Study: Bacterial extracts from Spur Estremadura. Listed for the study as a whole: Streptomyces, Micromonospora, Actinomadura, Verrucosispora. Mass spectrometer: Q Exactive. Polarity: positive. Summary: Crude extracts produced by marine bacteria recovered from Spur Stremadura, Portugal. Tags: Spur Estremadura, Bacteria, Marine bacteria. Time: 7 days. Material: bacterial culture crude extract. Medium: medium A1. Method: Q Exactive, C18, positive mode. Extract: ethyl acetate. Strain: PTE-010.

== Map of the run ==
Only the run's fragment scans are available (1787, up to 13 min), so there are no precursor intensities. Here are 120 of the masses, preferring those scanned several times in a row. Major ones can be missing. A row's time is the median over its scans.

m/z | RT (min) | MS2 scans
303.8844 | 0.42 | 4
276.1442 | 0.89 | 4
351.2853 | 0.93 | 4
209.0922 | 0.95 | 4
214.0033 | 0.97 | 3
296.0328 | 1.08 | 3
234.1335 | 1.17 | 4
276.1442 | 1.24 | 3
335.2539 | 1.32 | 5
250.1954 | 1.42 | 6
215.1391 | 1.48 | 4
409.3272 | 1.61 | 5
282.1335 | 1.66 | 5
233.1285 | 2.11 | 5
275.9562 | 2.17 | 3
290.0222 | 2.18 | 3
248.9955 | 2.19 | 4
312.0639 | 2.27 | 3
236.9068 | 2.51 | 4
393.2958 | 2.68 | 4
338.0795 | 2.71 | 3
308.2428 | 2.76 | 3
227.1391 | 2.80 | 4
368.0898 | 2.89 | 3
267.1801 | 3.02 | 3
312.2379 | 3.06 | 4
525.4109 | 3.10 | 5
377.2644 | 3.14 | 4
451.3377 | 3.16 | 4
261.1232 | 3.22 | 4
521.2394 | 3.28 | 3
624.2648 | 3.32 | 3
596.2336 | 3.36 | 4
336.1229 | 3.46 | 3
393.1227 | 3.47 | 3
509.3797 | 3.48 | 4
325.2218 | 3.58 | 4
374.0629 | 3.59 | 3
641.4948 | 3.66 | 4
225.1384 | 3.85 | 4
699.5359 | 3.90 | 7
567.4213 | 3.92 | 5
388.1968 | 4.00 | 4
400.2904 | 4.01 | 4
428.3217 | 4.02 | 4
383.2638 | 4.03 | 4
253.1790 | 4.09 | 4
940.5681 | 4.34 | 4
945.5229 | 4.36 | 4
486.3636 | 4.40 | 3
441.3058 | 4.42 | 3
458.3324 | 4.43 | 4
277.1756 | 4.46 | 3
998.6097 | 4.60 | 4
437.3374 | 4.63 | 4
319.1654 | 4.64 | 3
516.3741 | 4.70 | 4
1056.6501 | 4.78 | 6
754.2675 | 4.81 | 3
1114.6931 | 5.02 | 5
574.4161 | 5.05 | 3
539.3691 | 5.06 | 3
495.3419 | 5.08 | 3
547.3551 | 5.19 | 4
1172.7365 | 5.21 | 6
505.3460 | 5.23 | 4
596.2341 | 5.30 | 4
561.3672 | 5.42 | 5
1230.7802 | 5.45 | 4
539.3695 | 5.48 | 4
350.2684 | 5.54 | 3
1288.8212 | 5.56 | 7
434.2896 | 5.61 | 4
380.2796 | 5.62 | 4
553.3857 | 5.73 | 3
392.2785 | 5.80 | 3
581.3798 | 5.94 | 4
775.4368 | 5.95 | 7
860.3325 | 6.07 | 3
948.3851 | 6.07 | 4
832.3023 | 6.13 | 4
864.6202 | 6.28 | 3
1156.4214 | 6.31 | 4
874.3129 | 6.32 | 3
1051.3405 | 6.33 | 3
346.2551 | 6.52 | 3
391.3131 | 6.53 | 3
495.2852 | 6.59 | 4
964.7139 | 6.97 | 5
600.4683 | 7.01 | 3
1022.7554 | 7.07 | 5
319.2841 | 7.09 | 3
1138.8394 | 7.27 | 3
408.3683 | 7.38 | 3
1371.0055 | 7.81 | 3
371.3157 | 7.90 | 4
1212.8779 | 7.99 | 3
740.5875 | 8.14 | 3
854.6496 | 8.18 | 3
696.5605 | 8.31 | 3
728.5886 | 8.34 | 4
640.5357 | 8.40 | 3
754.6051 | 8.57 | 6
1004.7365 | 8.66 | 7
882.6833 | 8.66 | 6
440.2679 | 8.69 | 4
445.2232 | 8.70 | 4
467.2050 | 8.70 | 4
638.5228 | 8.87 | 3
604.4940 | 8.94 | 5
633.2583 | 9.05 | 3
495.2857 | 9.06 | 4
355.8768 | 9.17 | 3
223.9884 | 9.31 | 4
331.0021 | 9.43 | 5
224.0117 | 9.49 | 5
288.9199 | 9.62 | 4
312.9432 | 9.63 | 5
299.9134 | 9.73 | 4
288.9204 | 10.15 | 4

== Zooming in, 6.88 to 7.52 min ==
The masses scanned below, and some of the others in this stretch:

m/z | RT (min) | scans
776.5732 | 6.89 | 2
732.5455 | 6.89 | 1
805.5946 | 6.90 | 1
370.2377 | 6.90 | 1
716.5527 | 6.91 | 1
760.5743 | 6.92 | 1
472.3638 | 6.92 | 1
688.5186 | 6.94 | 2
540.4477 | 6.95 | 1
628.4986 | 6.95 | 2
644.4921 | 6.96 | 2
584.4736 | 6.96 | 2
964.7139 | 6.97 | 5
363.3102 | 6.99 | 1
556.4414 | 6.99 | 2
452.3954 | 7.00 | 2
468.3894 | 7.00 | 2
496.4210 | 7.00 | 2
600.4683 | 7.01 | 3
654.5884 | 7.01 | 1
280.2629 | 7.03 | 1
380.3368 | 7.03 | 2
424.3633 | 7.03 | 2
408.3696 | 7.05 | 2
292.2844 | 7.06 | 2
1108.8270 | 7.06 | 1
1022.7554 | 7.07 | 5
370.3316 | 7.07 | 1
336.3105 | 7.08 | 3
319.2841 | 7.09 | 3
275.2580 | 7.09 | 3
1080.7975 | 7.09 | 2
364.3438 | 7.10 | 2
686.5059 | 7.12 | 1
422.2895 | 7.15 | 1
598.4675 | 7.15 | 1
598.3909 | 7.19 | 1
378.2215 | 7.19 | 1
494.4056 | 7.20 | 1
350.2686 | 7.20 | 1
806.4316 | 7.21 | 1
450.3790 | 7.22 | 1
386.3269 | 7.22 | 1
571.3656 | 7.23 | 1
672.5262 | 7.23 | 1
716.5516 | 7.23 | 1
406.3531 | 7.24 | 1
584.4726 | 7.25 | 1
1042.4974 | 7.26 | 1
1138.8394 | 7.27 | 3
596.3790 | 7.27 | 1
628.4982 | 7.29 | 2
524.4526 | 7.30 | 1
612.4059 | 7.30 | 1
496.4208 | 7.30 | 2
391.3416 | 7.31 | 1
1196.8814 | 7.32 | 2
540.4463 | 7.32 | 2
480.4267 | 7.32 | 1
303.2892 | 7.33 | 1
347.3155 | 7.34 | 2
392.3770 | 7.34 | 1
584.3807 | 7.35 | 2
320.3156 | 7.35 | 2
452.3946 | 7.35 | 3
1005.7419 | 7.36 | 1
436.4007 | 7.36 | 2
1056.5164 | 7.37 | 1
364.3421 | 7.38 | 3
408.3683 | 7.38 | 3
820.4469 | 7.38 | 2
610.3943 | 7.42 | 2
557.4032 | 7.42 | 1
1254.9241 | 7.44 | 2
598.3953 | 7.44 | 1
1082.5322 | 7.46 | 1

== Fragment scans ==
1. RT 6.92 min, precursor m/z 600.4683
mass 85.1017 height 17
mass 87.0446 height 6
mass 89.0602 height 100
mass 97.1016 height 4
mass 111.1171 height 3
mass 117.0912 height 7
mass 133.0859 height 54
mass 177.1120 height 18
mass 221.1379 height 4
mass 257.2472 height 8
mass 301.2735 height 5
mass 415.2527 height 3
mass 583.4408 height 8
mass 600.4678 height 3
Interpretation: Tentatively CCCCCCCCCCOCC(C)OCC(C)OCCOCCOCCOCCOCCOCCOCCO or a related isomer (C30H62O10, [M+NH4]+). Confidence 0.50. Class: Organooxygen compounds.
Fragment ions:
- 600.4678: C30H66NO10+ (precursor)
- 583.4408: C30H63O10+
- 301.2735: C18H37O3+
- 257.2472: C16H33O2+
- 177.1120: C8H17O4+
- 133.0859: C6H13O3+
- 117.0912: C6H13O2+
- 97.1016: C7H13+
- 89.0602: C4H9O2+
- 87.0446: C4H7O2+
- 85.1017: C6H13+

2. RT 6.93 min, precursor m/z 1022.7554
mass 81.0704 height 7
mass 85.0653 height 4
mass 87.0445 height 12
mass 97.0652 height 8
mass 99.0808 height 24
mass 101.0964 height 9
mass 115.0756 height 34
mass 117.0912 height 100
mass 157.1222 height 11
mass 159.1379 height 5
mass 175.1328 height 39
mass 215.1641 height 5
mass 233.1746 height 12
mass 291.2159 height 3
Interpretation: Tentatively CC(O)COC(C)COC(C)COC(C)COC(C)COC(C)COC(C)COC(C)COC(C)COC(C)COC(C)COC(C)COC(C)COC(C)COC(C)COC(C)COC(C)CO (C51H104O18, [M+NH4]+). Confidence 0.60.
Fragment ions:
- 233.1746: C12H25O4+
- 215.1641: C12H23O3+
- 175.1328: C9H19O3+
- 159.1379: C9H19O2+
- 157.1222: C9H17O2+
- 117.0912: C6H13O2+
- 115.0756: C6H11O2+
- 101.0964: C6H13O+
- 99.0808: C6H11O+
- 97.0652: C6H9O+
- 87.0445: C4H7O2+
- 81.0704: C6H9+
Candidates for C51H104O18 [M+NH4]+, with the chance of each:
- 60% CC(O)COC(C)COC(C)COC(C)COC(C)COC(C)COC(C)COC(C)COC(C)COC(C)COC(C)COC(C)COC(C)COC(C)COC(C)COC(C)COC(C)CO
- 40% none of these

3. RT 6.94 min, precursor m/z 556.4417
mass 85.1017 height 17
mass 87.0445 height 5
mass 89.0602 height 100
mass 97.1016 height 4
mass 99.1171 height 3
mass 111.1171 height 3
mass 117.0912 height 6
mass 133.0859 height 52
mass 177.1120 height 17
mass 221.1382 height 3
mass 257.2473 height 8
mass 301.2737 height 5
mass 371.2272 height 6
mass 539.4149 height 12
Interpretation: Tentatively Octaethylene glycol monododecyl ether, CCCCCCCCCCCCOCCOCCOCCOCCOCCOCCOCCOCCO or a related isomer (C28H58O9, [M+NH4]+). Confidence 0.58. Class: Organooxygen compounds.
Fragment ions:
- 539.4149: C28H59O9+
- 371.2272: C16H35O9+
- 301.2737: C18H37O3+
- 257.2473: C16H33O2+
- 177.1120: C8H17O4+
- 133.0859: C6H13O3+
- 117.0912: C6H13O2+
- 89.0602: C4H9O2+
- 87.0445: C4H7O2+
- 85.1017: C6H13+

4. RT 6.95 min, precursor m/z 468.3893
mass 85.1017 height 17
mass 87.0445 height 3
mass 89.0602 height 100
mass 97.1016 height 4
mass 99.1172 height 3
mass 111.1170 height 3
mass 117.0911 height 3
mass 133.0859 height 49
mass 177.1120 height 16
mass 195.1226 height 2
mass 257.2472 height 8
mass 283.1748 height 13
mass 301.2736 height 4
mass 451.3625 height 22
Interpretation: Likely formula C24H50O7 ([M+NH4]+, ion C24H54NO7+). Confidence 0.82.
Fragment ions:
- 451.3625: C24H51O7+
- 283.1748: C12H27O7+
- 257.2472: C16H33O2+
- 85.1017: C6H13+
Candidates for C24H50O7 [M+NH4]+, with the chance of each:
- 38% Hexaethylene glycol monododecyl ether, CCCCCCCCCCCCOCCOCCOCCOCCOCCOCCO
- 5% CCCCCCCCCCC(C)OCCOCCOCCOCCOCCOCCO (in silico)
- 57% none of these

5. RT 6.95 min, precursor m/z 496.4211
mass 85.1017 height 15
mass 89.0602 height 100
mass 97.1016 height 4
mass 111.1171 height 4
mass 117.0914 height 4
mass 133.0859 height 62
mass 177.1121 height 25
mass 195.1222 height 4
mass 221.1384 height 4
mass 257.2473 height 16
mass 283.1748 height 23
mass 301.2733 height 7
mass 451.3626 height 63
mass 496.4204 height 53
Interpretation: Tentatively 3,6,9,12,15,18-Hexaoxadotriacontan-1-ol, CCCCCCCCCCCCCCOCCOCCOCCOCCOCCOCCO or a related isomer (C26H54O7, [M+NH4]+). Confidence 0.60. Class: Organooxygen compounds.
Fragment ions:
- 496.4204: C26H58NO7+ (precursor)
- 451.3626: C24H51O7+
- 283.1748: C12H27O7+
- 257.2473: C16H33O2+
- 117.0914: C6H13O2+
- 85.1017: C6H13+

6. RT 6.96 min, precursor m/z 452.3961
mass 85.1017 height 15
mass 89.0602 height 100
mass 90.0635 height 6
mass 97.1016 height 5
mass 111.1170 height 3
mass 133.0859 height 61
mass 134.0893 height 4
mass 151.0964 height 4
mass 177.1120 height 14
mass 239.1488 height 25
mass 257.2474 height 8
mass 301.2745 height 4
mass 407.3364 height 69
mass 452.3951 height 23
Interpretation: Tentatively CCCCCCCCCCCCCCOCCOCCOCCOCCOCCO or a related isomer (C24H50O6, [M+NH4]+). Confidence 0.70.
Fragment ions:
- 452.3951: C24H54NO6+ (precursor)
- 407.3364: C22H47O6+
- 239.1488: C10H23O6+
- 151.0964: C6H15O4+
- 97.1016: C7H13+
- 85.1017: C6H13+

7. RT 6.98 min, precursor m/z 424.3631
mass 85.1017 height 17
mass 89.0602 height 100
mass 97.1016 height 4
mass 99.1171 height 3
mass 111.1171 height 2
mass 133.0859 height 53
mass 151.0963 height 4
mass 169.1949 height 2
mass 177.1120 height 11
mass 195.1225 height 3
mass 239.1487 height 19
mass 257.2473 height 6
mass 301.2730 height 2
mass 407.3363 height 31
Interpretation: Tentatively Laureth-5, CCCCCCCCCCCCOCCOCCOCCOCCOCCO or a related isomer (C22H46O6, [M+NH4]+). Confidence 0.68. Class: Organooxygen compounds.
Fragment ions:
- 407.3363: C22H47O6+
- 239.1487: C10H23O6+
- 85.1017: C6H13+

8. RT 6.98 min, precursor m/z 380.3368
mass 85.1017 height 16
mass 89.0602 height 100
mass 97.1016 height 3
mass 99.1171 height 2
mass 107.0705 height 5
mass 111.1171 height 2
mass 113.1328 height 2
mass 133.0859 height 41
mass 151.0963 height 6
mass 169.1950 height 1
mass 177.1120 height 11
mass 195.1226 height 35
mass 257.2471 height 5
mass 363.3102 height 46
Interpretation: Likely 3,6,9,12-Tetraoxatetracosan-1-ol, CCCCCCCCCCCCOCCOCCOCCOCCO or a close isomer (C20H42O5, [M+NH4]+). Confidence 0.73. Class: Organooxygen compounds.
Fragment ions:
- 363.3102: C20H43O5+
- 195.1226: C8H19O5+
- 151.0963: C6H15O4+
- 107.0705: C4H11O3+
- 85.1017: C6H13+

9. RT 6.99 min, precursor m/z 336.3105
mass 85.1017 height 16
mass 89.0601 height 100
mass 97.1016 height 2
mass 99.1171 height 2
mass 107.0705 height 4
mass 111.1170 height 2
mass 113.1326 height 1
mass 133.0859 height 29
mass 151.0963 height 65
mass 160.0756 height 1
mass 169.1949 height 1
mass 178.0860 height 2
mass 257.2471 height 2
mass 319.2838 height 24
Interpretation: Tentatively Triethylene Glycol Monododecyl Ether, CCCCCCCCCCCCOCCOCCOCCO or a related isomer (C18H38O4, [M+NH4]+). Confidence 0.64. Class: Organooxygen compounds.
Fragment ions:
- 319.2838: C18H39O4+
- 151.0963: C6H15O4+
- 107.0705: C4H11O3+
- 85.1017: C6H13+

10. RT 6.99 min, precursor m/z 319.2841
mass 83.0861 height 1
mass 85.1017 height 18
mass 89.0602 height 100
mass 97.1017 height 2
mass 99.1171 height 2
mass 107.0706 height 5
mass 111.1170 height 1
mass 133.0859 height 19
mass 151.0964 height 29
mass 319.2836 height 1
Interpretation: Comes out with scan 9, and together they fit one molecule, C18H38O4, as [M+NH4]+ there and [M+H]+ here. C18H38O4, seen as [M+H]+. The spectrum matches Triethylene Glycol Monododecyl Ether, CCCCCCCCCCCCOCCOCCOCCO (MSI level 2). Branching and double-bond position are not determined by this spectrum.
Fragment ions:
- 319.2836: C18H39O4+ (precursor)
- 151.0964: C6H15O4+
- 111.1170: C8H15+
- 107.0706: C4H11O3+
- 99.1171: C7H15+
- 97.1017: C7H13+
- 85.1017: C6H13+

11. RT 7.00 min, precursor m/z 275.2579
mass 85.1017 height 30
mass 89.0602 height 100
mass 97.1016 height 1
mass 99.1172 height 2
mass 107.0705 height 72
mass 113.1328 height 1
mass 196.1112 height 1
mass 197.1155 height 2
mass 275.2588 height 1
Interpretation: Likely 2-(2-dodecoxyethoxy)ethanol, CCCCCCCCCCCCOCCOCCO or a close isomer (C16H34O3, [M+H]+). Confidence 0.76. Class: Organooxygen compounds.
Fragment ions:
- 275.2588: C16H35O3+ (precursor)
- 107.0705: C4H11O3+
- 85.1017: C6H13+

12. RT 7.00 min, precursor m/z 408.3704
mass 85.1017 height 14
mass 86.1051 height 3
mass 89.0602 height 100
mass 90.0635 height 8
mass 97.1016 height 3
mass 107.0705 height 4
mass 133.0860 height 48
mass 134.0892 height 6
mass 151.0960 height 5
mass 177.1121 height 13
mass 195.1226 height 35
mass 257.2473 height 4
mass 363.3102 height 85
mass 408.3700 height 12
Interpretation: Tentatively 2-[2-[2-(2-tetradecoxyethoxy)ethoxy]ethoxy]ethanol, CCCCCCCCCCCCCCOCCOCCOCCOCCO or a related isomer (C22H46O5, [M+NH4]+). Confidence 0.52.
Fragment ions:
- 408.3700: C22H50NO5+ (precursor)
- 363.3102: C20H43O5+
- 195.1226: C8H19O5+
- 151.0960: C6H15O4+
- 107.0705: C4H11O3+
- 85.1017: C6H13+

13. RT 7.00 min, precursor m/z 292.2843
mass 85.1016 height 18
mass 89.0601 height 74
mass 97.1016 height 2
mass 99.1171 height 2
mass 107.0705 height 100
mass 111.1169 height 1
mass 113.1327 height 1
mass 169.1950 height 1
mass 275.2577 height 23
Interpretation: Elutes with scan 11, and together they fit one molecule, C16H34O3, as [M+H]+ there and [M+NH4]+ here. Tentatively 2-(2-dodecoxyethoxy)ethanol, CCCCCCCCCCCCOCCOCCO or a related isomer (C16H34O3, [M+NH4]+). Confidence 0.54. Class: Organooxygen compounds.
Fragment ions:
- 275.2577: C16H35O3+
- 107.0705: C4H11O3+
- 85.1016: C6H13+

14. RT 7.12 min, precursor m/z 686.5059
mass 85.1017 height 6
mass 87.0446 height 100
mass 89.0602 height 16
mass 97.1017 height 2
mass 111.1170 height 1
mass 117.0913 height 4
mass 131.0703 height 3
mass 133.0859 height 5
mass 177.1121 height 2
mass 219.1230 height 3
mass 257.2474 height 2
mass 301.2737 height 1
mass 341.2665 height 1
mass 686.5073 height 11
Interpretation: Likely formula C34H68O12 ([M+NH4]+, ion C34H72NO12+). Confidence 0.81.
Fragment ions:
- 686.5073: C34H72NO12+ (precursor)
- 133.0859: C6H13O3+
- 117.0913: C6H13O2+
- 89.0602: C4H9O2+
- 87.0446: C4H7O2+
- 85.1017: C6H13+
Candidates for C34H68O12 [M+NH4]+, with the chance of each:
- 43% CCCCCCCCCCCCOCCOCCOCCOCCOCCOCCOCCOCCOCCOCCOC(C)=O
- 4% CCCCCCCCCCCCOCCOCCOCCOCCOCCOCCOCCOCCOCCOCCC(=O)OC
- 53% none of these

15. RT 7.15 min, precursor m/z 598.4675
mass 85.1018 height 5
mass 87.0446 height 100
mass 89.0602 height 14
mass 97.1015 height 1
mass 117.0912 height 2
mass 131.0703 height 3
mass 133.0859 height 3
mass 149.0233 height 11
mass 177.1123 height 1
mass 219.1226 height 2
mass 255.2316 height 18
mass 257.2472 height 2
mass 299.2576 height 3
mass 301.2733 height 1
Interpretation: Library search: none. Candidate ion formulas, none certain: C34H64NO7+ 0.70. If C34H64NO7+: assigned product ions: 255.2316 C16H31O2+, 149.0233 C8H5O3+, 87.0446 C4H7O2+, 85.1018 C6H13+.

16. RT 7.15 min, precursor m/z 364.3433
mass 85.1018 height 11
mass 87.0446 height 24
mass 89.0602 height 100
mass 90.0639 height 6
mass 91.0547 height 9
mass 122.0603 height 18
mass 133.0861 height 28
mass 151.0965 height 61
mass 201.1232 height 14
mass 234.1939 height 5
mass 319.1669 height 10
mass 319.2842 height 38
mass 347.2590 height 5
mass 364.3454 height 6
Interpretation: Likely formula C20H42O4 ([M+NH4]+, ion C20H46NO4+). Confidence 0.88. Class: Organooxygen compounds.
Fragment ions:
- 364.3454: C20H46NO4+ (precursor)
- 319.2842: C18H39O4+
- 151.0965: C6H15O4+
- 91.0547: C7H7+
- 87.0446: C4H7O2+
- 85.1018: C6H13+
Candidates for C20H42O4 [M+NH4]+, with the chance of each:
- 52% 2-[2-(2-tetradecoxyethoxy)ethoxy]ethanol, CCCCCCCCCCCCCCOCCOCCOCCO
- 48% none of these

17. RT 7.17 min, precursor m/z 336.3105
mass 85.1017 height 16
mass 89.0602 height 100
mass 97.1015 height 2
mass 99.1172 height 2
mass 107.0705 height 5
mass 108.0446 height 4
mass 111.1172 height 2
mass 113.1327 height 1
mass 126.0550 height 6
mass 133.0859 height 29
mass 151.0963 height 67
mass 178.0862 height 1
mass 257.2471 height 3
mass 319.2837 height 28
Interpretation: Elutes with scan 10, and together they fit one molecule, C18H38O4, as [M+H]+ there and [M+NH4]+ here. Tentatively Triethylene Glycol Monododecyl Ether, CCCCCCCCCCCCOCCOCCOCCO or a related isomer (C18H38O4, [M+NH4]+). Confidence 0.64. Class: Organooxygen compounds.
Fragment ions:
- 319.2837: C18H39O4+
- 151.0963: C6H15O4+
- 107.0705: C4H11O3+
- 85.1017: C6H13+

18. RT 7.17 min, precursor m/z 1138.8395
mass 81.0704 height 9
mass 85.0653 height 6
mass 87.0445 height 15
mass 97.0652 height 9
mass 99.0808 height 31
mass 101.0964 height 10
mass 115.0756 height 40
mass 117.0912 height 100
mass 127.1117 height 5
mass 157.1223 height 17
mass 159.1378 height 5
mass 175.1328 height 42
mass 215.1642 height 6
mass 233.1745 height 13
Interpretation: Tentatively CC(O)COC(C)COC(C)COC(C)COC(C)COC(C)COC(C)COC(C)COC(C)COC(C)COC(C)COC(C)COC(C)COC(C)COC(C)COC(C)COC(C)COC(C)COC(C)CO (C57H116O20, [M+NH4]+). Confidence 0.61.
Fragment ions:
- 233.1745: C12H25O4+
- 215.1642: C12H23O3+
- 175.1328: C9H19O3+
- 159.1378: C9H19O2+
- 157.1223: C9H17O2+
- 127.1117: C8H15O+
- 117.0912: C6H13O2+
- 115.0756: C6H11O2+
- 101.0964: C6H13O+
- 99.0808: C6H11O+
- 97.0652: C6H9O+
- 87.0445: C4H7O2+
- 85.0653: C5H9O+
- 81.0704: C6H9+
Candidates for C57H116O20 [M+NH4]+, with the chance of each:
- 61% CC(O)COC(C)COC(C)COC(C)COC(C)COC(C)COC(C)COC(C)COC(C)COC(C)COC(C)COC(C)COC(C)COC(C)COC(C)COC(C)COC(C)COC(C)COC(C)CO
- 39% none of these

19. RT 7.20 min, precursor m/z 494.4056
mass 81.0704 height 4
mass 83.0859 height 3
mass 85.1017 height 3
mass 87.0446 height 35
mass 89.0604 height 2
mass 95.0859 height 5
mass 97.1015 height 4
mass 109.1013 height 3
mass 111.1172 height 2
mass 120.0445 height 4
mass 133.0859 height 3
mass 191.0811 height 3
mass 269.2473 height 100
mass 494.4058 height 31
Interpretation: Likely formula C26H52O7 ([M+NH4]+, ion C26H56NO7+). Confidence 0.77.
Fragment ions:
- 494.4058: C26H56NO7+ (precursor)
- 269.2473: C17H33O2+
- 95.0859: C7H11+
- 87.0446: C4H7O2+
- 81.0704: C6H9+

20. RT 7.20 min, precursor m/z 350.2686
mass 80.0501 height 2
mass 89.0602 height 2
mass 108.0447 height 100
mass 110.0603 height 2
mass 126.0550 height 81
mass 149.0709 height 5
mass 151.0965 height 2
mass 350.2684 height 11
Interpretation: Likely formula C21H35NO3 ([M+H]+, ion C21H36NO3+). Confidence 0.89.
Fragment ions:
- 350.2684: C21H36NO3+ (precursor)
- 126.0550: C6H8NO2+
- 108.0447: C6H6NO+
Candidates for C21H35NO3 [M+H]+, with the chance of each:
- 12% N-(3,4-dihydroxyphenyl)-13-methyltetradecanamide, CC(C)CCCCCCCCCCCC(=O)Nc1ccc(O)c(O)c1
- 88% none of these

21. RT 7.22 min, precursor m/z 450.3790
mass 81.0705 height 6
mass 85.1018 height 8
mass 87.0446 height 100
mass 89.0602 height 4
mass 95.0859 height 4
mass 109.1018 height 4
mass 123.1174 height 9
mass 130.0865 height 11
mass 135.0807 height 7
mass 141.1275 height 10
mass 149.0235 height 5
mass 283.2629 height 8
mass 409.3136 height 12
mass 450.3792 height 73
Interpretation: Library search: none. Candidate ion formulas, none certain: C24H52NO6+ 0.47. Low-mass fragments fit 123.1174 C9H15+, 87.0446 C4H7O2+, 85.1018 C6H13+, 81.0705 C6H9+.

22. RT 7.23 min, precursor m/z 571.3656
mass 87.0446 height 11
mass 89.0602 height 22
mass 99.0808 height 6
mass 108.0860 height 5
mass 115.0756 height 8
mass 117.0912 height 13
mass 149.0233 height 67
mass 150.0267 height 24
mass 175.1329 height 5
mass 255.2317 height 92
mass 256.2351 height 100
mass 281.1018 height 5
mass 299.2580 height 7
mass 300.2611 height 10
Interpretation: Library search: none. Formula: undetermined. Low-mass fragments fit 89.0602 C4H9O2+, 87.0446 C4H7O2+. Often a marker: 89.0602 (polyethylene glycol unit); isomers are possible.

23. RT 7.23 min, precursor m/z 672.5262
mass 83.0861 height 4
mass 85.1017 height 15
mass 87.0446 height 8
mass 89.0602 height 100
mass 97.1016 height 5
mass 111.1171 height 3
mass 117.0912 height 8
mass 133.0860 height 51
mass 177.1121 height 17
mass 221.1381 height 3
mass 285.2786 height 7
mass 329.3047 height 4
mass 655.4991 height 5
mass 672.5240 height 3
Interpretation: Likely formula C34H70O11 ([M+NH4]+, ion C34H74NO11+). Confidence 0.89.
Fragment ions:
- 672.5240: C34H74NO11+ (precursor)
- 655.4991: C34H71O11+
- 285.2786: C18H37O2+
- 177.1121: C8H17O4+
- 133.0860: C6H13O3+
- 117.0912: C6H13O2+
- 97.1016: C7H13+
- 89.0602: C4H9O2+
- 87.0446: C4H7O2+
- 85.1017: C6H13+
Candidates for C34H70O11 [M+NH4]+, with the chance of each:
- 28% CCCCCCCCCCCCCCOCCOCCOCCOCCOCCOCCOCCOCCOCCOCCO
- 5% CCCCCCCCCCCCC(C)OCCOCCOCCOCCOCCOCCOCCOCCOCCOCCO (in silico)
- 67% none of these

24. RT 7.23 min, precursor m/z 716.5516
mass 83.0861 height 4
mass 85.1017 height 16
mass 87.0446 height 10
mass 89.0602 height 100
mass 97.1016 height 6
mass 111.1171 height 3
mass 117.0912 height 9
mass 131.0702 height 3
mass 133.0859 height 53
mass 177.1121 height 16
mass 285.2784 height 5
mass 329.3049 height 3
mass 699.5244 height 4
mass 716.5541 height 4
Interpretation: Likely formula C36H74O12 ([M+NH4]+, ion C36H78NO12+). Confidence 0.74. Class: Organooxygen compounds.
Fragment ions:
- 716.5541: C36H78NO12+ (precursor)
- 699.5244: C36H75O12+
- 285.2784: C18H37O2+
- 177.1121: C8H17O4+
- 133.0859: C6H13O3+
- 117.0912: C6H13O2+
- 97.1016: C7H13+
- 89.0602: C4H9O2+
- 87.0446: C4H7O2+
- 85.1017: C6H13+
- 83.0861: C6H11+
Candidates for C36H74O12 [M+NH4]+, with the chance of each:
- 46% CCCCCCCCCCCCCCOCCOCCOCCOCCOCCOCCOCCOCCOCCOCCOCCO
- 54% none of these

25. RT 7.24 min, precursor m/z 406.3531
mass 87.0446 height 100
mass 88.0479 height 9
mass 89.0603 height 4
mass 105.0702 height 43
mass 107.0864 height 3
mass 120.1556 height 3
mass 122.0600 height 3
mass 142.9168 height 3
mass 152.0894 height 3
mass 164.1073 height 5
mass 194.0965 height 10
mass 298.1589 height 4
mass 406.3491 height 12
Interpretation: Ion formula probably C22H48NO5+. Another ion of the same compound would help confirm this. Confidence 0.54.
Fragment ions:
- 406.3491: C22H48NO5+ (precursor)
- 164.1073: C10H14NO+
- 105.0702: C8H9+
- 87.0446: C4H7O2+

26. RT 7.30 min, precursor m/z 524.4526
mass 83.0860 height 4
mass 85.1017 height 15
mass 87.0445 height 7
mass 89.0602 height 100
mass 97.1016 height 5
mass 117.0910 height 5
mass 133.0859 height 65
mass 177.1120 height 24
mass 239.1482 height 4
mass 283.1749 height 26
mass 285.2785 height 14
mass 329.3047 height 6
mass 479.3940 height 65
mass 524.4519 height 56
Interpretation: Tentatively CCCCCCCCCCCCCCCCOCCOCCOCCOCCOCCOCCO or a related isomer (C28H58O7, [M+NH4]+). Confidence 0.50.
Fragment ions:
- 524.4519: C28H62NO7+ (precursor)
- 479.3940: C26H55O7+
- 285.2785: C18H37O2+
- 283.1749: C12H27O7+
- 117.0910: C6H13O2+
- 97.1016: C7H13+
- 87.0445: C4H7O2+
- 85.1017: C6H13+

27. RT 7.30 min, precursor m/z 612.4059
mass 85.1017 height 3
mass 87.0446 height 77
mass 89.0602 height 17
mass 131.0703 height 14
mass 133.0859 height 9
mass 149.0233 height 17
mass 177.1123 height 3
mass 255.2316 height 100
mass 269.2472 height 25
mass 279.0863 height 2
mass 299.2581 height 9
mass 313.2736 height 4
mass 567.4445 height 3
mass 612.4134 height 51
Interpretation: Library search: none. Candidate ion formulas, none certain: C40H54NO4+ 0.31; C33H59NO7P+ 0.09. Low-mass fragments fit 89.0602 C4H9O2+, 87.0446 C4H7O2+. Often a marker: 89.0602 (polyethylene glycol unit); isomers are possible.

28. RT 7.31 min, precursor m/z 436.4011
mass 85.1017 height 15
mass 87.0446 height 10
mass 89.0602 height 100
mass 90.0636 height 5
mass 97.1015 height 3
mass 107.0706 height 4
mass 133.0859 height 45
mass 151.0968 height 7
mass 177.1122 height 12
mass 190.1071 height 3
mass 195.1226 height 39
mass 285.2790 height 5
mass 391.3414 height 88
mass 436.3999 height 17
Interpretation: Likely formula C24H50O5 ([M+NH4]+, ion C24H54NO5+). Confidence 0.81.
Fragment ions:
- 436.3999: C24H54NO5+ (precursor)
- 391.3414: C22H47O5+
- 195.1226: C8H19O5+
- 151.0968: C6H15O4+
- 107.0706: C4H11O3+
- 87.0446: C4H7O2+
- 85.1017: C6H13+
Candidates for C24H50O5 [M+NH4]+, with the chance of each:
- 50% 2-[2-[2-(2-hexadecoxyethoxy)ethoxy]ethoxy]ethanol, CCCCCCCCCCCCCCCCOCCOCCOCCOCCO
- 50% none of these

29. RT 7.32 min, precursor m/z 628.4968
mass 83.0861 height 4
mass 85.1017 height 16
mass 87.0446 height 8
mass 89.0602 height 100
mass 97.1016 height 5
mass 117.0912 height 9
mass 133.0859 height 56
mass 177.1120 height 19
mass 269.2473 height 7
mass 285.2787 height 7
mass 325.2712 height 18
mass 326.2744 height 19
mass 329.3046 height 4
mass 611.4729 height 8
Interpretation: Tentatively CCCCCCCCCCCCCCOCCOCCOCCOCCOCCOCCOCCOCCOCCO or a related isomer (C32H66O10, [M+NH4]+). Confidence 0.51. Class: Organooxygen compounds.
Fragment ions:
- 611.4729: C32H67O10+
- 285.2787: C18H37O2+
- 269.2473: C17H33O2+
- 177.1120: C8H17O4+
- 133.0859: C6H13O3+
- 117.0912: C6H13O2+
- 97.1016: C7H13+
- 89.0602: C4H9O2+
- 87.0446: C4H7O2+
- 85.1017: C6H13+
- 83.0861: C6H11+
Candidates for C32H66O10 [M+NH4]+, with the chance of each:
- 41% CCCCCCCCCCCCCCOCCOCCOCCOCCOCCOCCOCCOCCOCCO
- 59% none of these

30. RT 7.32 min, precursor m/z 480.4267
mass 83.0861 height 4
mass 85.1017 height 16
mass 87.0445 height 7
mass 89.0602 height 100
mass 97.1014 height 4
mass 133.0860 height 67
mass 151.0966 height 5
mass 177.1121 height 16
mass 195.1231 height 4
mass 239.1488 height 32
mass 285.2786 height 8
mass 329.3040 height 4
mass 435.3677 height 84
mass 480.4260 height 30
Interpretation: Tentatively 2-[2-[2-[2-(2-hexadecoxyethoxy)ethoxy]ethoxy]ethoxy]ethanol, CCCCCCCCCCCCCCCCOCCOCCOCCOCCOCCO or a related isomer (C26H54O6, [M+NH4]+). Confidence 0.57.
Fragment ions:
- 480.4260: C26H58NO6+ (precursor)
- 435.3677: C24H51O6+
- 239.1488: C10H23O6+
- 195.1231: C8H19O5+
- 151.0966: C6H15O4+
- 87.0445: C4H7O2+
- 85.1017: C6H13+

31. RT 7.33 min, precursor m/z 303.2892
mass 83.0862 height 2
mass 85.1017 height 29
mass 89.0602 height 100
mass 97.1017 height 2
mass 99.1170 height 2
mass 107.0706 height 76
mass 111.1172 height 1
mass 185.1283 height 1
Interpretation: Tentatively 2-(2-tetradecoxyethoxy)ethanol, CCCCCCCCCCCCCCOCCOCCO or a related isomer (C18H38O3, [M+H]+). Confidence 0.52.
Fragment ions:
- 107.0706: C4H11O3+
- 85.1017: C6H13+

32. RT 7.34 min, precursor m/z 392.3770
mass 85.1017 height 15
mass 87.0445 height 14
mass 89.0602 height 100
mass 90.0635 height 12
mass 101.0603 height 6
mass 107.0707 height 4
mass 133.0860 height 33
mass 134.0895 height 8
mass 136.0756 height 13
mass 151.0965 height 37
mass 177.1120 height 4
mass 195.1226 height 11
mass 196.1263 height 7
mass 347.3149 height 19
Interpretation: Ion formula probably C22H50NO4+. Confidence 0.70.
Fragment ions:
- 347.3149: C20H43O4+
- 151.0965: C6H15O4+
- 107.0707: C4H11O3+
- 101.0603: C5H9O2+
- 87.0445: C4H7O2+
- 85.1017: C6H13+
Candidates for C22H46O4 [M+NH4]+, with the chance of each:
- 41% 2-[2-(2-hexadecoxyethoxy)ethoxy]ethanol, CCCCCCCCCCCCCCCCOCCOCCOCCO
- 59% none of these

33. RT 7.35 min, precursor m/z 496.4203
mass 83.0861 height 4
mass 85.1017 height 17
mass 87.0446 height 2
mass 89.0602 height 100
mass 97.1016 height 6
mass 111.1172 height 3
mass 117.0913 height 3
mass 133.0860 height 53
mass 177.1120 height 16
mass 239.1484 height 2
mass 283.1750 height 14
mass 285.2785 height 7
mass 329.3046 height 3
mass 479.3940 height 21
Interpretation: Tentatively 3,6,9,12,15,18-Hexaoxadotriacontan-1-ol, CCCCCCCCCCCCCCOCCOCCOCCOCCOCCOCCO or a related isomer (C26H54O7, [M+NH4]+). Confidence 0.59.
Fragment ions:
- 479.3940: C26H55O7+
- 283.1750: C12H27O7+
- 97.1016: C7H13+
- 85.1017: C6H13+

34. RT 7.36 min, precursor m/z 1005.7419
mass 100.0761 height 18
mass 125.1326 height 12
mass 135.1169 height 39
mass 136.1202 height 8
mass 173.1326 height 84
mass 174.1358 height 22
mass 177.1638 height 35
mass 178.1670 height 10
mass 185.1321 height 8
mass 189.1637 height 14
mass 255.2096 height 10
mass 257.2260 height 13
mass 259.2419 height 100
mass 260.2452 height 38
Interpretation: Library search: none. Formula: undetermined. Low-mass fragments fit 173.1326 C13H17+, 135.1169 C10H15+, 125.1326 C9H17+, 100.0761 C5H10NO+.

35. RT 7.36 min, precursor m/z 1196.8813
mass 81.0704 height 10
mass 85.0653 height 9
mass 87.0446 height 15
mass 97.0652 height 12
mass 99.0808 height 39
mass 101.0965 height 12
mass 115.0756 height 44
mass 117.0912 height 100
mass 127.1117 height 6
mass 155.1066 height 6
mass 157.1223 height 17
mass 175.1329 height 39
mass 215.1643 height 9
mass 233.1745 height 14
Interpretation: Tentatively CC(O)COC(C)COC(C)COC(C)COC(C)COC(C)COC(C)COC(C)COC(C)COC(C)COC(C)COC(C)COC(C)COC(C)COC(C)COC(C)COC(C)COC(C)COC(C)COC(C)CO (C60H122O21, [M+NH4]+). Confidence 0.65.
Fragment ions:
- 233.1745: C12H25O4+
- 215.1643: C12H23O3+
- 175.1329: C9H19O3+
- 157.1223: C9H17O2+
- 155.1066: C9H15O2+
- 127.1117: C8H15O+
- 117.0912: C6H13O2+
- 115.0756: C6H11O2+
- 101.0965: C6H13O+
- 99.0808: C6H11O+
- 97.0652: C6H9O+
- 87.0446: C4H7O2+
- 85.0653: C5H9O+
- 81.0704: C6H9+
Candidates for C60H122O21 [M+NH4]+, with the chance of each:
- 65% CC(O)COC(C)COC(C)COC(C)COC(C)COC(C)COC(C)COC(C)COC(C)COC(C)COC(C)COC(C)COC(C)COC(C)COC(C)COC(C)COC(C)COC(C)COC(C)COC(C)CO
- 35% none of these

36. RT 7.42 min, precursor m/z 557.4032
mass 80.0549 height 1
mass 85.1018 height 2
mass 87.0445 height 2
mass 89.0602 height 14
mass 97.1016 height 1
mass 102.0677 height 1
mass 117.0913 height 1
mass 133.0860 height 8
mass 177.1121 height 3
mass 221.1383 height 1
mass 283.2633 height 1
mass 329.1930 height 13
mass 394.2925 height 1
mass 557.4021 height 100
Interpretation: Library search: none. Formula: undetermined. Low-mass fragments fit 97.1016 C7H13+, 89.0602 C4H9O2+, 87.0445 C4H7O2+, 85.1018 C6H13+. Often a marker: 89.0602 (polyethylene glycol unit); isomers are possible.

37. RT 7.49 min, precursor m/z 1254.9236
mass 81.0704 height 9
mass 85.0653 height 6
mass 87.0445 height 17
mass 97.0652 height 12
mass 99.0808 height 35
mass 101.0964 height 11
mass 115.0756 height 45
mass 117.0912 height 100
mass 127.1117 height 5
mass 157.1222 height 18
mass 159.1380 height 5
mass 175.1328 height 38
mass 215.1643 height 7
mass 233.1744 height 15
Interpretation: Likely CC(O)COC(C)COC(C)COC(C)COC(C)COC(C)COC(C)COC(C)COC(C)COC(C)COC(C)COC(C)COC(C)COC(C)COC(C)COC(C)COC(C)COC(C)COC(C)COC(C)COC(C)CO (C63H128O22, [M+NH4]+). Confidence 0.76.
Fragment ions:
- 233.1744: C12H25O4+
- 215.1643: C12H23O3+
- 175.1328: C9H19O3+
- 159.1380: C9H19O2+
- 157.1222: C9H17O2+
- 127.1117: C8H15O+
- 117.0912: C6H13O2+
- 115.0756: C6H11O2+
- 101.0964: C6H13O+
- 99.0808: C6H11O+
- 97.0652: C6H9O+
- 87.0445: C4H7O2+
- 85.0653: C5H9O+
- 81.0704: C6H9+
Candidates for C63H128O22 [M+NH4]+, with the chance of each:
- 76% CC(O)COC(C)COC(C)COC(C)COC(C)COC(C)COC(C)COC(C)COC(C)COC(C)COC(C)COC(C)COC(C)COC(C)COC(C)COC(C)COC(C)COC(C)COC(C)COC(C)COC(C)CO
- 24% none of these

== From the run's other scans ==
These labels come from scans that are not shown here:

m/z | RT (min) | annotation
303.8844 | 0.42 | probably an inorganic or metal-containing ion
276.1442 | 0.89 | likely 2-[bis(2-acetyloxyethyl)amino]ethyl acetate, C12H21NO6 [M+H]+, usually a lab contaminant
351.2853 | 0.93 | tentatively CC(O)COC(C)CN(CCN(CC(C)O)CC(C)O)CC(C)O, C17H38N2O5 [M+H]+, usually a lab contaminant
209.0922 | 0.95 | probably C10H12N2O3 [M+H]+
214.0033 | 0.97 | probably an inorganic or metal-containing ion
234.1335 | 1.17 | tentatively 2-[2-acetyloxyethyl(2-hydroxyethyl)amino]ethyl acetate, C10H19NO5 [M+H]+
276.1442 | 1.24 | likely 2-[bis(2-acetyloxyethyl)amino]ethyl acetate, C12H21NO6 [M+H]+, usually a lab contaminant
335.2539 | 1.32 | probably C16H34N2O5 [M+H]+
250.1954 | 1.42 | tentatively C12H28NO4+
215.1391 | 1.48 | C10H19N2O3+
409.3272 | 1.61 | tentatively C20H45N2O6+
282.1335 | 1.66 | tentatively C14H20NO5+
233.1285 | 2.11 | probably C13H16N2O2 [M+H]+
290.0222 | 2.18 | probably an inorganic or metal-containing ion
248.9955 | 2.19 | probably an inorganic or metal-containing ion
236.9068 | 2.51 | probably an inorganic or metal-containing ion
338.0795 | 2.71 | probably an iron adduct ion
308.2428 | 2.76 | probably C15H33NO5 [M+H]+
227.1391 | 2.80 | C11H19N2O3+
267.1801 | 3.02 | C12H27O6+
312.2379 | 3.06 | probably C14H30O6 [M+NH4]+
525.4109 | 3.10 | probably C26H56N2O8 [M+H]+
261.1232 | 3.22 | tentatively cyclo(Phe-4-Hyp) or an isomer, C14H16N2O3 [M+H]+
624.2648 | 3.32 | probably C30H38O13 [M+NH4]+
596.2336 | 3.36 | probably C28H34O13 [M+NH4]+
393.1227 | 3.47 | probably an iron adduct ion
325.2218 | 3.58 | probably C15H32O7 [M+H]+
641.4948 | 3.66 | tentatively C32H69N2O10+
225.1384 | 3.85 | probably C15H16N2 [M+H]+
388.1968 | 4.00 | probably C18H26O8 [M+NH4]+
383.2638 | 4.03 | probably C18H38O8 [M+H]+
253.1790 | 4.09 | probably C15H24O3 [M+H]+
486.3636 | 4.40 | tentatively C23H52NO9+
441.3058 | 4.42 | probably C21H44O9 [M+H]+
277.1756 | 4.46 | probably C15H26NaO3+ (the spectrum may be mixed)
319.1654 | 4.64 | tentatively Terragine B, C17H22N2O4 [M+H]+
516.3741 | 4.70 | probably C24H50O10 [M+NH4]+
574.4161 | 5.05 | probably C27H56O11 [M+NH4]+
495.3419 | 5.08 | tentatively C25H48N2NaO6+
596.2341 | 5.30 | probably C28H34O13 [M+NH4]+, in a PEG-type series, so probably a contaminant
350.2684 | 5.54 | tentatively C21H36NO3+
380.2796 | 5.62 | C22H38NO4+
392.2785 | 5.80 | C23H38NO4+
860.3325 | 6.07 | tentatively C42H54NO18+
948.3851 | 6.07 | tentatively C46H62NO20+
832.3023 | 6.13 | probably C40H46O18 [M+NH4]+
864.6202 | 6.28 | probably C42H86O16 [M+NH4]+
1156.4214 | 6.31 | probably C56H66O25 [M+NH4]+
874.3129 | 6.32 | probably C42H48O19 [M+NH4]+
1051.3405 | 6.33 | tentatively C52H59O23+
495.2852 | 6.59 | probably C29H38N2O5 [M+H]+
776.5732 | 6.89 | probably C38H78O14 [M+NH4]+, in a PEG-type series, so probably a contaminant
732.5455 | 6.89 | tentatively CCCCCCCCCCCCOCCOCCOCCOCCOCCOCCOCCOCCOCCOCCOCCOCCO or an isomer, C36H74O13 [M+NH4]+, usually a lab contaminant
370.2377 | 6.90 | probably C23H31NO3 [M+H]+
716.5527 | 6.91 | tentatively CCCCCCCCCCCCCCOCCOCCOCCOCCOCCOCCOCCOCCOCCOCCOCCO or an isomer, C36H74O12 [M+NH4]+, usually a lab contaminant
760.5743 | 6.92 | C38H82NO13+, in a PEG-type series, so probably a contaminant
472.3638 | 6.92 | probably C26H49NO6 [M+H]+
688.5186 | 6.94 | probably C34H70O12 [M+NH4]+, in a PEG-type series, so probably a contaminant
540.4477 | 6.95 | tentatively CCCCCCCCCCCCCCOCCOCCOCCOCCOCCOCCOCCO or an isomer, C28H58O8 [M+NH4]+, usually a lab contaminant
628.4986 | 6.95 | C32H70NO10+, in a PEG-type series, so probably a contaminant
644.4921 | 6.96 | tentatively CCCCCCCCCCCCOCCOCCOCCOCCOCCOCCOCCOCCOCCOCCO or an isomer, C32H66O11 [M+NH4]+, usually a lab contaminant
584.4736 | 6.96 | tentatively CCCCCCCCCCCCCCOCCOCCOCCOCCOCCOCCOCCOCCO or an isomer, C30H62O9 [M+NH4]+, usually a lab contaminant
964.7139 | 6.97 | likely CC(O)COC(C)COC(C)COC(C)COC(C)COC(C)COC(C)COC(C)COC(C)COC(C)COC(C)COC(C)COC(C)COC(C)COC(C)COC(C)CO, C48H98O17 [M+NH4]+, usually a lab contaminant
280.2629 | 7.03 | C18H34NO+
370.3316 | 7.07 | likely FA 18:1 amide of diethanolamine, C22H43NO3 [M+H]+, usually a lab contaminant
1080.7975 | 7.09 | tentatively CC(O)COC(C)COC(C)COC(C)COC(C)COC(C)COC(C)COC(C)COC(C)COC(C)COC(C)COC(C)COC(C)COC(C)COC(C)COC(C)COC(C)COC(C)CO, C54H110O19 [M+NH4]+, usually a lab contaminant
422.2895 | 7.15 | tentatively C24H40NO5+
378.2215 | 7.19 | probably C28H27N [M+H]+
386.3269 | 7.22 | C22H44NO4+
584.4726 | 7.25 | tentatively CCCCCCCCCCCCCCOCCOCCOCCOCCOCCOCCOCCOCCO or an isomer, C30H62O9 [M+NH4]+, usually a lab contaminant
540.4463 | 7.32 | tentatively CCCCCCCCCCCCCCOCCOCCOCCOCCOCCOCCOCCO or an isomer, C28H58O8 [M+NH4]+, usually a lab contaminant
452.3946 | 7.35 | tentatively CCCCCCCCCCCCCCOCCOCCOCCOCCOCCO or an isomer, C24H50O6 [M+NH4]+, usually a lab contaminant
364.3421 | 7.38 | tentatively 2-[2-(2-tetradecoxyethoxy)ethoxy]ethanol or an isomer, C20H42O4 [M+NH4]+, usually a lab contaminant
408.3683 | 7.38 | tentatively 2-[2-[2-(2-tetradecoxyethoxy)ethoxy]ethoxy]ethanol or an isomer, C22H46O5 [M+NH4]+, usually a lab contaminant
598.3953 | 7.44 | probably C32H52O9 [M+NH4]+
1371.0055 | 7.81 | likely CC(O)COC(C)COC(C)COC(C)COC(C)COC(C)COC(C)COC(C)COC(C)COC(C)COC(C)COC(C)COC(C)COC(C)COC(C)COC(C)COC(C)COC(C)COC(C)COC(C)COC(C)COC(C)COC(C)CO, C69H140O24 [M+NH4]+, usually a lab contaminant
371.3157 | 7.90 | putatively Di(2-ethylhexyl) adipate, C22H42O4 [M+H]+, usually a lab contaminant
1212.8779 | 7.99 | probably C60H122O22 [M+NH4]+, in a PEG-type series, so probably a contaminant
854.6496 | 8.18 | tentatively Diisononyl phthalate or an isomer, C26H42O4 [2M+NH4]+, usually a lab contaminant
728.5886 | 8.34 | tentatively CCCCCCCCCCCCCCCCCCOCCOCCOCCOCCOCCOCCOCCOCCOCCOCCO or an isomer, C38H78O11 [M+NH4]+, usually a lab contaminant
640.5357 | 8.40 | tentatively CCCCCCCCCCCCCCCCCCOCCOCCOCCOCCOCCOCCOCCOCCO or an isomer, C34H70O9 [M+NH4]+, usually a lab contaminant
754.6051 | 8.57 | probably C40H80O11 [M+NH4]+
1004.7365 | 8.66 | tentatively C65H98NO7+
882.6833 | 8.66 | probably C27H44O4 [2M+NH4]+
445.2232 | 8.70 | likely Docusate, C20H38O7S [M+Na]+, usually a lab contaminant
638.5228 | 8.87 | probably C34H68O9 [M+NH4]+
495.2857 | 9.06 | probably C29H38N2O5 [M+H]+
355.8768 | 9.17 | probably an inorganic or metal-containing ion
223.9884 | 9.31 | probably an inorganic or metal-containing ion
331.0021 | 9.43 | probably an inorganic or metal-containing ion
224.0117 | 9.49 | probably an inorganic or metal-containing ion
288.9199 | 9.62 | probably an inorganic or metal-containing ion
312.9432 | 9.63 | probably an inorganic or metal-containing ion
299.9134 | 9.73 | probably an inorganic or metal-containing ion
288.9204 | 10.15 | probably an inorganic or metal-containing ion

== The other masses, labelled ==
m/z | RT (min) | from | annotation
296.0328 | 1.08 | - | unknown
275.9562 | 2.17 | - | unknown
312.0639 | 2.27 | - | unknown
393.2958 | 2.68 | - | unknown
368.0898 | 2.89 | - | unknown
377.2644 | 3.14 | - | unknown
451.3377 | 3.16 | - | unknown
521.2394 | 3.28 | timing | probably [2M+H]+ of the molecule that gives 261.1232 (tentatively cyclo(Phe-4-Hyp) or an isomer)
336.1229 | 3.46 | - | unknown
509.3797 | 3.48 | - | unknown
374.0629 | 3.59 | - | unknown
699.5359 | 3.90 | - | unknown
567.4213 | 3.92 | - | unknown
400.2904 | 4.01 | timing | probably [M+NH4]+ of the molecule that gives 383.2638 (C18H38O8)
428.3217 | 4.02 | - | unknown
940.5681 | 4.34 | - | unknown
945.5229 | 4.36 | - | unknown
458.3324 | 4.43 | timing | probably [M+NH4]+ of the molecule that gives 441.3058 (C21H44O9)
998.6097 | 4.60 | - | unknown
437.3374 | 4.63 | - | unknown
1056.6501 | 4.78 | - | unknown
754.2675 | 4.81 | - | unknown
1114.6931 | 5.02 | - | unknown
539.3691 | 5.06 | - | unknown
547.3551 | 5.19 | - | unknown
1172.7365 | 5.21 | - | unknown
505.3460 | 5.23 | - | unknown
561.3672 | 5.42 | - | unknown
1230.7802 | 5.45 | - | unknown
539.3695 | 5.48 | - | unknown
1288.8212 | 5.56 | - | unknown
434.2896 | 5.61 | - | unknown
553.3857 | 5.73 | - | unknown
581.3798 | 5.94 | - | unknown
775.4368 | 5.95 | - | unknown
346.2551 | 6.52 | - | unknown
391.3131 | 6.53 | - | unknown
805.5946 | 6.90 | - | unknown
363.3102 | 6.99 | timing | probably [M+H]+ of the molecule that gives 380.3368 (likely 3,6,9,12-Tetraoxatetracosan-1-ol or an isomer), usually a lab contaminant
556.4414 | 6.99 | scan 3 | tentatively Octaethylene glycol monododecyl ether or an isomer, C28H58O9 [M+NH4]+, usually a lab contaminant
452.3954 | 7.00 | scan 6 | tentatively CCCCCCCCCCCCCCOCCOCCOCCOCCOCCO or an isomer, C24H50O6 [M+NH4]+, usually a lab contaminant
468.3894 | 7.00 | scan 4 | probably C24H50O7 [M+NH4]+, in a PEG-type series, so probably a contaminant
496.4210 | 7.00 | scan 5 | tentatively 3,6,9,12,15,18-Hexaoxadotriacontan-1-ol or an isomer, C26H54O7 [M+NH4]+, usually a lab contaminant
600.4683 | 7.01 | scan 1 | tentatively CCCCCCCCCCOCC(C)OCC(C)OCCOCCOCCOCCOCCOCCOCCO or an isomer, C30H62O10 [M+NH4]+, usually a lab contaminant
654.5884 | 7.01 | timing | probably [2M+NH4]+ of the molecule that gives 319.2841 (putatively Triethylene Glycol Monododecyl Ether or an isomer), usually a lab contaminant
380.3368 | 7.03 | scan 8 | likely 3,6,9,12-Tetraoxatetracosan-1-ol or an isomer, C20H42O5 [M+NH4]+, usually a lab contaminant
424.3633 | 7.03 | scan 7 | tentatively Laureth-5 or an isomer, C22H46O6 [M+NH4]+, usually a lab contaminant
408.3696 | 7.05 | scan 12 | tentatively 2-[2-[2-(2-tetradecoxyethoxy)ethoxy]ethoxy]ethanol or an isomer, C22H46O5 [M+NH4]+, usually a lab contaminant
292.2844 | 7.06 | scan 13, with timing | probably [M+NH4]+ of the molecule that gives 275.2580 (likely 2-(2-dodecoxyethoxy)ethanol or an isomer), usually a lab contaminant
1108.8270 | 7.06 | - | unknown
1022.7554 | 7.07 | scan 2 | tentatively CC(O)COC(C)COC(C)COC(C)COC(C)COC(C)COC(C)COC(C)COC(C)COC(C)COC(C)COC(C)COC(C)COC(C)COC(C)COC(C)COC(C)CO, C51H104O18 [M+NH4]+, usually a lab contaminant
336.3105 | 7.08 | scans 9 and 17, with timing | probably [M+NH4]+ of the molecule that gives 319.2841 (putatively Triethylene Glycol Monododecyl Ether or an isomer), usually a lab contaminant
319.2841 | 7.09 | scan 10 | putatively Triethylene Glycol Monododecyl Ether or an isomer, C18H38O4 [M+H]+, usually a lab contaminant
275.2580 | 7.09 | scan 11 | likely 2-(2-dodecoxyethoxy)ethanol or an isomer, C16H34O3 [M+H]+, usually a lab contaminant
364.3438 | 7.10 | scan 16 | probably C20H42O4 [M+NH4]+, in a PEG-type series, so probably a contaminant
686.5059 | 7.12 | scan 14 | probably C34H68O12 [M+NH4]+
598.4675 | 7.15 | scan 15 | unknown
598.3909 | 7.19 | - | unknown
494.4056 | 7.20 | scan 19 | probably C26H52O7 [M+NH4]+
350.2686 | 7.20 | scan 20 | probably C21H35NO3 [M+H]+
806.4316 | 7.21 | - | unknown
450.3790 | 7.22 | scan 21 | unknown
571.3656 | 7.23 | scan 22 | unknown
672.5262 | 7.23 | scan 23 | probably C34H70O11 [M+NH4]+, in a PEG-type series, so probably a contaminant
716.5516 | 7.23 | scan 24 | probably C36H74O12 [M+NH4]+, in a PEG-type series, so probably a contaminant
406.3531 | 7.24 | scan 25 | tentatively C22H48NO5+
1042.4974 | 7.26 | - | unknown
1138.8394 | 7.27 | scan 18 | tentatively CC(O)COC(C)COC(C)COC(C)COC(C)COC(C)COC(C)COC(C)COC(C)COC(C)COC(C)COC(C)COC(C)COC(C)COC(C)COC(C)COC(C)COC(C)COC(C)CO, C57H116O20 [M+NH4]+, usually a lab contaminant
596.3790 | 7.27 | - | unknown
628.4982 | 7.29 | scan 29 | tentatively CCCCCCCCCCCCCCOCCOCCOCCOCCOCCOCCOCCOCCOCCO or an isomer, C32H66O10 [M+NH4]+, usually a lab contaminant
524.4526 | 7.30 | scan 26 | tentatively CCCCCCCCCCCCCCCCOCCOCCOCCOCCOCCOCCO or an isomer, C28H58O7 [M+NH4]+, usually a lab contaminant
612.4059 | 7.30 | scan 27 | unknown
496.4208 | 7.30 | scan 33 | tentatively 3,6,9,12,15,18-Hexaoxadotriacontan-1-ol or an isomer, C26H54O7 [M+NH4]+, usually a lab contaminant
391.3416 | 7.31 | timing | probably [M+H]+ of the molecule that gives 408.3683 (C22H46O5), usually a lab contaminant
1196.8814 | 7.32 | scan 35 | tentatively CC(O)COC(C)COC(C)COC(C)COC(C)COC(C)COC(C)COC(C)COC(C)COC(C)COC(C)COC(C)COC(C)COC(C)COC(C)COC(C)COC(C)COC(C)COC(C)COC(C)CO, C60H122O21 [M+NH4]+, usually a lab contaminant
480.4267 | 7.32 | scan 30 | tentatively 2-[2-[2-[2-(2-hexadecoxyethoxy)ethoxy]ethoxy]ethoxy]ethanol or an isomer, C26H54O6 [M+NH4]+, usually a lab contaminant
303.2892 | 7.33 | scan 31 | tentatively 2-(2-tetradecoxyethoxy)ethanol or an isomer, C18H38O3 [M+H]+, usually a lab contaminant
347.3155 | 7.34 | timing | probably [M+H]+ of the molecule that gives 364.3421 (tentatively 2-[2-(2-tetradecoxyethoxy)ethoxy]ethanol or an isomer), usually a lab contaminant
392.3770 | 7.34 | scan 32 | tentatively C22H50NO4+, in a PEG-type series, so probably a contaminant
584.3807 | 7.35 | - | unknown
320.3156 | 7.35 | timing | probably [M+NH4]+ of the molecule that gives 303.2892 (tentatively 2-(2-tetradecoxyethoxy)ethanol or an isomer), usually a lab contaminant
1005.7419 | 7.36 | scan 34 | unknown
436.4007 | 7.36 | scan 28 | probably C24H50O5 [M+NH4]+, in a PEG-type series, so probably a contaminant
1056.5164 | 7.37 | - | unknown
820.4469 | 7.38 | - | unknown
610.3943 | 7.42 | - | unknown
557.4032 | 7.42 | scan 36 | unknown
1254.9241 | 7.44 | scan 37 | likely CC(O)COC(C)COC(C)COC(C)COC(C)COC(C)COC(C)COC(C)COC(C)COC(C)COC(C)COC(C)COC(C)COC(C)COC(C)COC(C)COC(C)COC(C)COC(C)COC(C)COC(C)CO, C63H128O22 [M+NH4]+, usually a lab contaminant
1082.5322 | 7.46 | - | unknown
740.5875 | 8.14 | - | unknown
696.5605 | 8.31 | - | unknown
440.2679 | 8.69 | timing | probably [M+NH4]+ of the molecule that gives 445.2232 (likely Docusate), usually a lab contaminant
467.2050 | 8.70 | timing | probably [M+2Na-H]+ of the molecule that gives 445.2232 (likely Docusate), usually a lab contaminant
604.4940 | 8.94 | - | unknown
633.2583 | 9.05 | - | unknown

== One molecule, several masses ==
- At 3.22 min, 2 masses probably come from one molecule, tentatively cyclo(Phe-4-Hyp) or an isomer (C14H16N2O3): 261.1232 [M+H]+ and 521.2394 [2M+H]+.
- At 4.03 min, 2 masses probably come from one molecule, C18H38O8: 383.2638 [M+H]+ and 400.2904 [M+NH4]+.
- At 4.42 min, 2 masses probably come from one molecule, C21H44O9: 441.3058 [M+H]+ and 458.3324 [M+NH4]+.
- At 7.03 min, 2 masses probably come from one molecule, likely 3,6,9,12-Tetraoxatetracosan-1-ol or an isomer (C20H42O5), usually a lab contaminant: 380.3368 [M+NH4]+ and 363.3102 [M+H]+.
- At 7.09 min, 3 masses probably come from one molecule, putatively Triethylene Glycol Monododecyl Ether or an isomer (C18H38O4), usually a lab contaminant: 319.2841 [M+H]+, 336.3105 [M+NH4]+ and 654.5884 [2M+NH4]+.
- At 7.09 min, 2 masses probably come from one molecule, likely 2-(2-dodecoxyethoxy)ethanol or an isomer (C16H34O3), usually a lab contaminant: 275.2580 [M+H]+ and 292.2844 [M+NH4]+.
- At 7.33 min, 2 masses probably come from one molecule, tentatively 2-(2-tetradecoxyethoxy)ethanol or an isomer (C18H38O3), usually a lab contaminant: 303.2892 [M+H]+ and 320.3156 [M+NH4]+.
- At 7.38 min, 2 masses probably come from one molecule, tentatively 2-[2-(2-tetradecoxyethoxy)ethoxy]ethanol or an isomer (C20H42O4), usually a lab contaminant: 364.3421 [M+NH4]+ and 347.3155 [M+H]+.
- At 7.38 min, 2 masses probably come from one molecule, tentatively 2-[2-[2-(2-tetradecoxyethoxy)ethoxy]ethoxy]ethanol or an isomer (C22H46O5), usually a lab contaminant: 408.3683 [M+NH4]+ and 391.3416 [M+H]+.
- At 8.70 min, 3 masses probably come from one molecule, likely Docusate (C20H38O7S), usually a lab contaminant: 445.2232 [M+Na]+, 440.2679 [M+NH4]+ and 467.2050 [M+2Na-H]+.